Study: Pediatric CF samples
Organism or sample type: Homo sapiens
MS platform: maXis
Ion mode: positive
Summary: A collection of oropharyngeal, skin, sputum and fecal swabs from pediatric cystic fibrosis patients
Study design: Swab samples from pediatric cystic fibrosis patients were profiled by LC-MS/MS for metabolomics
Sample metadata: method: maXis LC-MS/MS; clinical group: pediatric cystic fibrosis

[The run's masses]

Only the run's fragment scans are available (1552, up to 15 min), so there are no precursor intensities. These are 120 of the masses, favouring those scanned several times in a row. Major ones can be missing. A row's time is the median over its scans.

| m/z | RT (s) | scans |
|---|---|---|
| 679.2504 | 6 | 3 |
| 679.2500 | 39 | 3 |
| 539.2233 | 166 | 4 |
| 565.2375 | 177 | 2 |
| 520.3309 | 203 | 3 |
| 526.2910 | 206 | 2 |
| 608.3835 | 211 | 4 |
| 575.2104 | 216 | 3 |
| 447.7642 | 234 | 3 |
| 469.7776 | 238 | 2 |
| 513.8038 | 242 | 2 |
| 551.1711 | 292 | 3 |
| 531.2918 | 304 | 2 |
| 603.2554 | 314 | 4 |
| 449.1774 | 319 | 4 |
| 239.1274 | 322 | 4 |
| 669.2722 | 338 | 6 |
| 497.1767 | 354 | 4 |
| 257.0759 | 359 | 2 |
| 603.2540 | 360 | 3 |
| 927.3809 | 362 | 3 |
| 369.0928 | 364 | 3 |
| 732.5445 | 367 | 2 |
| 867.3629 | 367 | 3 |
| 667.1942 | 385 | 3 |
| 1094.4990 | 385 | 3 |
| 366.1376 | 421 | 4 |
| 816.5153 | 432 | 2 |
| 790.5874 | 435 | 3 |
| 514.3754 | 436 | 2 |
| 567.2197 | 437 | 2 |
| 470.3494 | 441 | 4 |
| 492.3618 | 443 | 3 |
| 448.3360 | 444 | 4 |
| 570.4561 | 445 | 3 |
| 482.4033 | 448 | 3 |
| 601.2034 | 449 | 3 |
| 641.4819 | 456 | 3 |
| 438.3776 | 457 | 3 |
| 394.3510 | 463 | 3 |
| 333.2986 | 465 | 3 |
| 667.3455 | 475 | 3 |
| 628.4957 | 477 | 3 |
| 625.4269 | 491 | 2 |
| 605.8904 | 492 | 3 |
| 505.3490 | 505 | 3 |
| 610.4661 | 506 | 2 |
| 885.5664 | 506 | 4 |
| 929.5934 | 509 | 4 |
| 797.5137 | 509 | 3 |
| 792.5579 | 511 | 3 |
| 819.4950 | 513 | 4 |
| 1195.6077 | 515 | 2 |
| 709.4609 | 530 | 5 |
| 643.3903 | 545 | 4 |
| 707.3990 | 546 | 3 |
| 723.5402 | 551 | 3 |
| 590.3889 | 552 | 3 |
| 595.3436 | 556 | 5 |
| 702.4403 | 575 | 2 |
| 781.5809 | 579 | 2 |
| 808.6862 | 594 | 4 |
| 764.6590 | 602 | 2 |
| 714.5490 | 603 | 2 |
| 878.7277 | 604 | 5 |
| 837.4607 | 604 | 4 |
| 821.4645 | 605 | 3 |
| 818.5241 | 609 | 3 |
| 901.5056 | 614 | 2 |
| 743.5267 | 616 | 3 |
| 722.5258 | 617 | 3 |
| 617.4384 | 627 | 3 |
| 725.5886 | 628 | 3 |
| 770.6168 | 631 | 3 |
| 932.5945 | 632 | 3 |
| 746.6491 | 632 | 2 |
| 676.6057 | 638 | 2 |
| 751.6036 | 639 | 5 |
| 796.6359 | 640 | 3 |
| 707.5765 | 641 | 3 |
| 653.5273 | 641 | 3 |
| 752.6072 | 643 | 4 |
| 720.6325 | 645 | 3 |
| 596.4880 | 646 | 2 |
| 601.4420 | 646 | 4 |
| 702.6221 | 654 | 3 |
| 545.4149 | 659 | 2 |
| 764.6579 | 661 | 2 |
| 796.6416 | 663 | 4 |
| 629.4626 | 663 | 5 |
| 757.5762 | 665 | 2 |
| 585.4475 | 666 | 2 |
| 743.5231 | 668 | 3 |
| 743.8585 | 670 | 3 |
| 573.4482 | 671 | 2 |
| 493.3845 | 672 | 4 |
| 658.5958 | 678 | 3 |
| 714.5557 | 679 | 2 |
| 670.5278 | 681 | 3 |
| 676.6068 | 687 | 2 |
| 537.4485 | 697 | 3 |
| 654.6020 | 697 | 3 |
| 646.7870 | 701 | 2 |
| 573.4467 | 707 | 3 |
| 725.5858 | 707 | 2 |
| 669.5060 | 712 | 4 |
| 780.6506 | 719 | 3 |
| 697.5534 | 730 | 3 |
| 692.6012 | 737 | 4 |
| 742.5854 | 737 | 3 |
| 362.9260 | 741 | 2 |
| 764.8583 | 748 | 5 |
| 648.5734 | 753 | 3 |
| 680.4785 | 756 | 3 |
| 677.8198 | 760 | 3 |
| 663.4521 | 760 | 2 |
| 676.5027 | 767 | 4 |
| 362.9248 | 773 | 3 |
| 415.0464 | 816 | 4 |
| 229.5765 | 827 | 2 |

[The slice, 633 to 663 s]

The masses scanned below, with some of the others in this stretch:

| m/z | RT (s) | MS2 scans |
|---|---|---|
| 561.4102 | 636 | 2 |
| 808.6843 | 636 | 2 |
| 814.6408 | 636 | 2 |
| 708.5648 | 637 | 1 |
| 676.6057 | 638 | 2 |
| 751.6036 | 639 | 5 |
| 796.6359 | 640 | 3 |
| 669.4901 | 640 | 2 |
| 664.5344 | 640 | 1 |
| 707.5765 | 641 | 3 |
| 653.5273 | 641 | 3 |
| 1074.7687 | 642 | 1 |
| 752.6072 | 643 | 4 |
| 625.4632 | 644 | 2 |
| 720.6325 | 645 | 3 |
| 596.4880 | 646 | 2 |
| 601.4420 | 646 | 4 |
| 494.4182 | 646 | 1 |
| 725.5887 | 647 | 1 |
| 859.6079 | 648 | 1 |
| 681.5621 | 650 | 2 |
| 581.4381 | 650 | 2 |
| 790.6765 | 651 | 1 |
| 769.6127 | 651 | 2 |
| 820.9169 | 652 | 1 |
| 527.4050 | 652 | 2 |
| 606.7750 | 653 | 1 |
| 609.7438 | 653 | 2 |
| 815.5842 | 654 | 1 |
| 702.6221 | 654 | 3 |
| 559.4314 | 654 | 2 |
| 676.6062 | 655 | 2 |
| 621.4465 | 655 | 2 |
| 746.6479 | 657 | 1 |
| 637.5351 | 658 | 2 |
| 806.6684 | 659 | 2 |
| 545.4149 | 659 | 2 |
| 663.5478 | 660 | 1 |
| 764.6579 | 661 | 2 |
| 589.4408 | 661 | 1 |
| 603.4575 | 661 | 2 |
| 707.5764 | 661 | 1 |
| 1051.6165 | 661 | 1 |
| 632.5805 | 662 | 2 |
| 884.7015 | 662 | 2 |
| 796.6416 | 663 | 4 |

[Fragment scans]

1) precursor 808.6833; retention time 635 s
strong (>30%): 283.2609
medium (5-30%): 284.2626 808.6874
[M+NH4]+ of C45H90O10; a weak lead is CCCCCCCCCCCCCCCC(=O)OCCOCCOCCOCCOCCOCCOCCOCCOCCCCCCCCCCCCC or something close to it. This scan alone may not settle the call. Confidence 0.70.
Peak assignments:
- 283.2609 C18H35O2+
- 808.6874 precursor

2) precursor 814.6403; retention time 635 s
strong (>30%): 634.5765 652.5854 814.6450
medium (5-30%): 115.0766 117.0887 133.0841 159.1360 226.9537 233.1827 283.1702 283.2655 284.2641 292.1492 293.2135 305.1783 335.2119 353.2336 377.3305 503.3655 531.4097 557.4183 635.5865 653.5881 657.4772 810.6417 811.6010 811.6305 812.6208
Best ion formula, uncertain: C46H88NO10+. This scan alone may not settle the call.

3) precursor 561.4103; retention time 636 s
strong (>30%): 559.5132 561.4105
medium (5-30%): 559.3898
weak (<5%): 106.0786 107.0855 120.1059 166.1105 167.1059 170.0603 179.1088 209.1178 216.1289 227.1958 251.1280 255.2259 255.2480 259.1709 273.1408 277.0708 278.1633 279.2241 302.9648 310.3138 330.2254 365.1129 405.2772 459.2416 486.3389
Best ion formula, uncertain: C34H57O6+. This scan alone may not settle the call.

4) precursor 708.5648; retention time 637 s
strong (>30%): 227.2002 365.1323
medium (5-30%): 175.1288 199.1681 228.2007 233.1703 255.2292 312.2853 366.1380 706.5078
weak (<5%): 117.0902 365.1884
Best ion formula, uncertain: C38H78NO10+. Confidence 0.76.
Candidates for C38H74O10 [M+NH4]+, with the chance of each:
- 0.49 CCCCCCCCCCCC(=O)OCCOCCOCCOCCOCCOCCOCCOC(=O)CCCCCCCCCCC
- 0.51 not listed
Peak assignments:
- 117.0902 C6H13O2+
- 199.1681 C12H23O2+
- 227.2002 C14H27O2+

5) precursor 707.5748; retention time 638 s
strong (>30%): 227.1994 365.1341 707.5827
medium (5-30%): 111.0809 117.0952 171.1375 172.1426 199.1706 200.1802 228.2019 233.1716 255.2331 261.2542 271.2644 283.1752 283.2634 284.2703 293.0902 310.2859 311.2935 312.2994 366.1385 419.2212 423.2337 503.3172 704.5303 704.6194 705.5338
By mass alone: 171.1375 C10H19O2+, 111.0809 C7H11O+.

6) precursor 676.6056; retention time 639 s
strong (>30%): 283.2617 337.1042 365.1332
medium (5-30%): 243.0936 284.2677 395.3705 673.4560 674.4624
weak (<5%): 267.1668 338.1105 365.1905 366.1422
Best ion formula, uncertain: C39H82NO7+.

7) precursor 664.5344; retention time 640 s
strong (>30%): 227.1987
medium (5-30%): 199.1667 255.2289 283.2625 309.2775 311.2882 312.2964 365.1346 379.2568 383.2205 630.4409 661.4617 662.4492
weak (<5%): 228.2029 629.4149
Best ion formula, uncertain: C36H74NO9+. Confidence 0.57.
Peak assignments:
- 227.1987 C14H27O2+
- 283.2625 C18H35O2+
- 309.2775 C20H37O2+

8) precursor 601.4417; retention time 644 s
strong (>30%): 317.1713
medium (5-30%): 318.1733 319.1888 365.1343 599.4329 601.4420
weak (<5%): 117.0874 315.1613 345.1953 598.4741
Best ion formula, uncertain: C37H61O6+. This scan alone may not settle the call. Some main peaks are unassigned, so the spectrum may be mixed.

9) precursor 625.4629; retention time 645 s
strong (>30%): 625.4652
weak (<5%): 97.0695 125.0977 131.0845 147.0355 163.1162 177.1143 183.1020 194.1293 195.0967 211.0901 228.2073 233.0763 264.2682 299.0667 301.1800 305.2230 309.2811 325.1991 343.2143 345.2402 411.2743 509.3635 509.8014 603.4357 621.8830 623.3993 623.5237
Best ion formula, uncertain: C34H66NaO8+. This scan alone may not settle the call.

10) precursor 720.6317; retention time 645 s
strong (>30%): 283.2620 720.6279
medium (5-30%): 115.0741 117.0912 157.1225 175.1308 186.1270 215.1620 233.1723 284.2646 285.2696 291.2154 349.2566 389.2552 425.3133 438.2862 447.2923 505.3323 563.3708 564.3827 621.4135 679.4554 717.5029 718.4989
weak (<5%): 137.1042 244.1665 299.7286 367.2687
By mass alone: 157.1225 C9H17O2+, 117.0912 C6H13O2+.

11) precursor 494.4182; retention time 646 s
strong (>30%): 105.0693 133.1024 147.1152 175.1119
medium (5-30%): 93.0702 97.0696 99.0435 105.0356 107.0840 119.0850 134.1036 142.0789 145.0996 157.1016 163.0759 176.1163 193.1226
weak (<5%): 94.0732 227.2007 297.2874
Best ion formula, uncertain: C30H56NO4+. Another ion of the same compound would help confirm this.

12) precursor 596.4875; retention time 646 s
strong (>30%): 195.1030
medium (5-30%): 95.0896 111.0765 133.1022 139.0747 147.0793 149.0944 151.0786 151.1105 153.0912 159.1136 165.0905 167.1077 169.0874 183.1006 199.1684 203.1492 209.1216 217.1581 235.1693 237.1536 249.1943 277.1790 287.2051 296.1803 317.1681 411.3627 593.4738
Composition C35H66NO6+; not identified further. This scan alone may not settle the call. Confidence 0.96.
Peak assignments:
- 139.0747 C8H11O2+
- 147.0793 C10H11O+
- 151.1105 C10H15O+
- 153.0912 C9H13O2+
- 165.0905 C10H13O2+
- 169.0874 C12H11N+•
- 183.1006 C10H15O3+
- 195.1030 C14H13N+•
- 199.1684 C12H23O2+
- 217.1581 C15H21O+
- 235.1693 C15H23O2+
- 277.1790 C17H25O3+

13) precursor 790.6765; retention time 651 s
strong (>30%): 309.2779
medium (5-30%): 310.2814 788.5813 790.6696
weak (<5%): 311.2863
Ion C45H92NO9+, likely [M+NH4]+ of C45H88O9; structure open. This scan alone may not settle the call. Confidence 0.74.
Candidates for C45H88O9 [M+NH4]+, with the chance of each:
- 0.15 CCCCCCCCC=CCCCCCCCC(=O)OCCOCCOCCOCCOCCOCCOCCOCCCCCCCCCCCCC (in silico)
- 0.85 not listed
Peak assignments:
- 309.2779 C20H37O2+
- 790.6696 precursor

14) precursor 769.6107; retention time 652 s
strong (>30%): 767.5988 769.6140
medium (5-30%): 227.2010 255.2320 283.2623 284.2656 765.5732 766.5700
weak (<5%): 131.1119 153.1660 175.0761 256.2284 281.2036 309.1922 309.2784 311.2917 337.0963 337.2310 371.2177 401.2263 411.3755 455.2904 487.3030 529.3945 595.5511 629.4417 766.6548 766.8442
Best ion formula, uncertain: C43H86NaO9+. Another ion of the same compound would help confirm this.

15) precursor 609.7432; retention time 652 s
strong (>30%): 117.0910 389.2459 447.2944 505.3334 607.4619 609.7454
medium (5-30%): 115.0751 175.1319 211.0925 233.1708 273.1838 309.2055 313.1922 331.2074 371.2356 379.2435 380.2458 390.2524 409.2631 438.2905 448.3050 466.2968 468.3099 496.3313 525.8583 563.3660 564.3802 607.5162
By mass alone: 117.0910 C6H13O2+, 115.0751 C6H11O2+.

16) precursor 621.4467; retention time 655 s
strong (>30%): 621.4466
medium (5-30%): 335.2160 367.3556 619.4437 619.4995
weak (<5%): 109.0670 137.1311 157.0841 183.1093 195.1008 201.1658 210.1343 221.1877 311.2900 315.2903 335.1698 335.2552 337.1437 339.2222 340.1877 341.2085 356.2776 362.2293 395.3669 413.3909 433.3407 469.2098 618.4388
Best ion formula, uncertain: C38H62NaO5+. Another ion of the same compound would help confirm this.

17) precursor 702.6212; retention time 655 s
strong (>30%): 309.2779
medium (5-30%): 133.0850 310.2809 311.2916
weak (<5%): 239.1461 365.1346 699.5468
Best ion formula, uncertain: C41H84NO7+. Confidence 0.55.
Peak assignments:
- 309.2779 C20H37O2+

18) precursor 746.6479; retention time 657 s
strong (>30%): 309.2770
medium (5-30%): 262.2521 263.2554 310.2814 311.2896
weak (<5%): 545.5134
Best ion formula, uncertain: C43H88NO8+. Another ion of the same compound would help confirm this. Confidence 0.60.
Peak assignments:
- 262.2521 C18H32N+
- 309.2770 C20H37O2+
- 545.5134 C33H69O5+

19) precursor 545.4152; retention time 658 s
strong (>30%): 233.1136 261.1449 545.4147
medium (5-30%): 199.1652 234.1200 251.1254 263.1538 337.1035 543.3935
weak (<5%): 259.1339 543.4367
Ion C32H58NaO5+, likely [M+Na]+ of C32H58O5; structure open. This scan alone may not settle the call. Confidence 0.79.
Peak assignments:
- 233.1136 C12H18NaO3+
- 251.1254 C12H20NaO4+
- 261.1449 C14H22NaO3+
- 545.4147 precursor

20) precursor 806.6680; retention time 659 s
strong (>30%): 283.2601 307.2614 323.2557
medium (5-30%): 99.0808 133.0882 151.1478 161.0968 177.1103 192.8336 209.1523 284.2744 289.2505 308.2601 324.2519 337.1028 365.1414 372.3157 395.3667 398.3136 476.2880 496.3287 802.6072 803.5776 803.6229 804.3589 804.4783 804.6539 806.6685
By mass alone: 151.1478 C11H19+, 99.0808 C6H11O+.

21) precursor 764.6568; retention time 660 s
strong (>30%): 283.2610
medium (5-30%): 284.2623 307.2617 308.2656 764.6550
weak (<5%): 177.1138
Best ion formula, uncertain: C43H90NO9+. Confidence 0.66.
Candidates for C43H86O9 [M+NH4]+, with the chance of each:
- 0.48 CCCCCCCCCCCCCCCC(=O)OCCOCCOCCOCCOCCOCCOCCOCCCCCCCCCCCCC
- 0.52 not listed
Peak assignments:
- 283.2610 C18H35O2+
- 307.2617 C20H35O2+
- 764.6550 precursor

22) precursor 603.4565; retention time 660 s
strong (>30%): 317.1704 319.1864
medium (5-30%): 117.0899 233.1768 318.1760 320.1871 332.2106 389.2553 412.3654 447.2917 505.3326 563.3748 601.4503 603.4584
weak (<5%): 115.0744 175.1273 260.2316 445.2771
Best ion formula, uncertain: C35H64NaO6+. Confidence 0.60.
Candidates for C35H64O6 [M+Na]+, with the chance of each:
- 0.10 Giganin, CCCCCCCCCCCCCCC(O)C(O)CCC=CCCC(O)CCCCCC(O)CC1=CC(C)OC1=O
- 0.05 Murisolin, CCCCCCCCCCCCC(O)C1CCC(C(O)CCCCCCCCCCC(O)CC2=CC(C)OC2=O)O1
- 0.04 CCCCCCCCCCCCCCC(O)C1CC(O)C(CCCCCCCCCC(O)CC2=CC(C)OC2=O)O1
- 0.04 Corossoline, CCCCCCCCCCCCC(O)C1CCC(C(O)CCCCC(O)CCCCCCCC2=CC(C)OC2=O)O1
- 0.03 Longifolicin, CCCCCCCCCCCCCCC(O)C1CCC(C(O)CCC(O)CCCCCCCC2=CC(C)OC2=O)O1
- 0.74 not listed
Peak assignments:
- 115.0744 C6H11O2+
- 117.0899 C6H13O2+
- 317.1704 C17H26NaO4+
- 319.1864 C17H28NaO4+
- 603.4584 precursor

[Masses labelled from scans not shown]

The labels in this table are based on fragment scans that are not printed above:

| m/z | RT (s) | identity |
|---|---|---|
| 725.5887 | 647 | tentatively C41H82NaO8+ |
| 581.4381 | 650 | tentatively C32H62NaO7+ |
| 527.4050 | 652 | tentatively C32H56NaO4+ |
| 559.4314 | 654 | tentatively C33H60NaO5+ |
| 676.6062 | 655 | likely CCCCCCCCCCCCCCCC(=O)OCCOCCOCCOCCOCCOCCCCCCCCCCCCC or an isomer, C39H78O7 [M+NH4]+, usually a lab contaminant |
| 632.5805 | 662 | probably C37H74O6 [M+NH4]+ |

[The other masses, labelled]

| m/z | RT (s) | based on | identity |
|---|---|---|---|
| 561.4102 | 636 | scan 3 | tentatively C34H57O6+ |
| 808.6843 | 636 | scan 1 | tentatively CCCCCCCCCCCCCCCC(=O)OCCOCCOCCOCCOCCOCCOCCOCCOCCCCCCCCCCCCC or an isomer, C45H90O10 [M+NH4]+, usually a lab contaminant |
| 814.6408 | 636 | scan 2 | tentatively C46H88NO10+ |
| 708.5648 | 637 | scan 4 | tentatively C38H78NO10+ |
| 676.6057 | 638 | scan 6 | tentatively C39H82NO7+ |
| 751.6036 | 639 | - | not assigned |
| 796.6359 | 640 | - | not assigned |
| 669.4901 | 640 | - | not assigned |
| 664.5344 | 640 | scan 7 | tentatively C36H74NO9+ |
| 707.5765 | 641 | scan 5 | not assigned |
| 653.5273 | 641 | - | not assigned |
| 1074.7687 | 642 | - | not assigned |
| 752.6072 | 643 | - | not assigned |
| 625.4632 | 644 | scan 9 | tentatively C34H66NaO8+ |
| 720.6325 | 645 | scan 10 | not assigned |
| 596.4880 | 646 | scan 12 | probably C35H66NO6+ |
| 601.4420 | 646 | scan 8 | tentatively C37H61O6+ (the spectrum may be mixed) |
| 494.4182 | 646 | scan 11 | tentatively C30H56NO4+ |
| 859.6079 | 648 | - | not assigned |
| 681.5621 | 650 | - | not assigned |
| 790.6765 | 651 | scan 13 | probably C45H88O9 [M+NH4]+ |
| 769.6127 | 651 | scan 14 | tentatively C43H86NaO9+ |
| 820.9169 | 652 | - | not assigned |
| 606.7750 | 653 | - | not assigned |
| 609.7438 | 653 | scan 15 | not assigned |
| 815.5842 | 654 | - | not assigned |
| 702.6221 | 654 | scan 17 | tentatively C41H84NO7+ |
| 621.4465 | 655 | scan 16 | tentatively C38H62NaO5+ |
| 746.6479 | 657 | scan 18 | tentatively C43H88NO8+ |
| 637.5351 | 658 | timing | probably [M+Na]+ of the molecule that gives 632.5805 (C37H74O6) |
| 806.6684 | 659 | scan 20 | not assigned |
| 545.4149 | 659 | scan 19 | probably C32H58O5 [M+Na]+ |
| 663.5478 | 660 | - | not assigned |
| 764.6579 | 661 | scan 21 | tentatively C43H90NO9+ |
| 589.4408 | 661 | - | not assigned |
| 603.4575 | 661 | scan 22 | tentatively C35H64NaO6+ |
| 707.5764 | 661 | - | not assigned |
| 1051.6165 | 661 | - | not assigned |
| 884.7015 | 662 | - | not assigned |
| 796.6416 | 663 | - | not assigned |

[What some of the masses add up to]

- At 662 s, 2 masses probably come from one molecule, C37H74O6: 632.5805 [M+NH4]+ and 637.5351 [M+Na]+.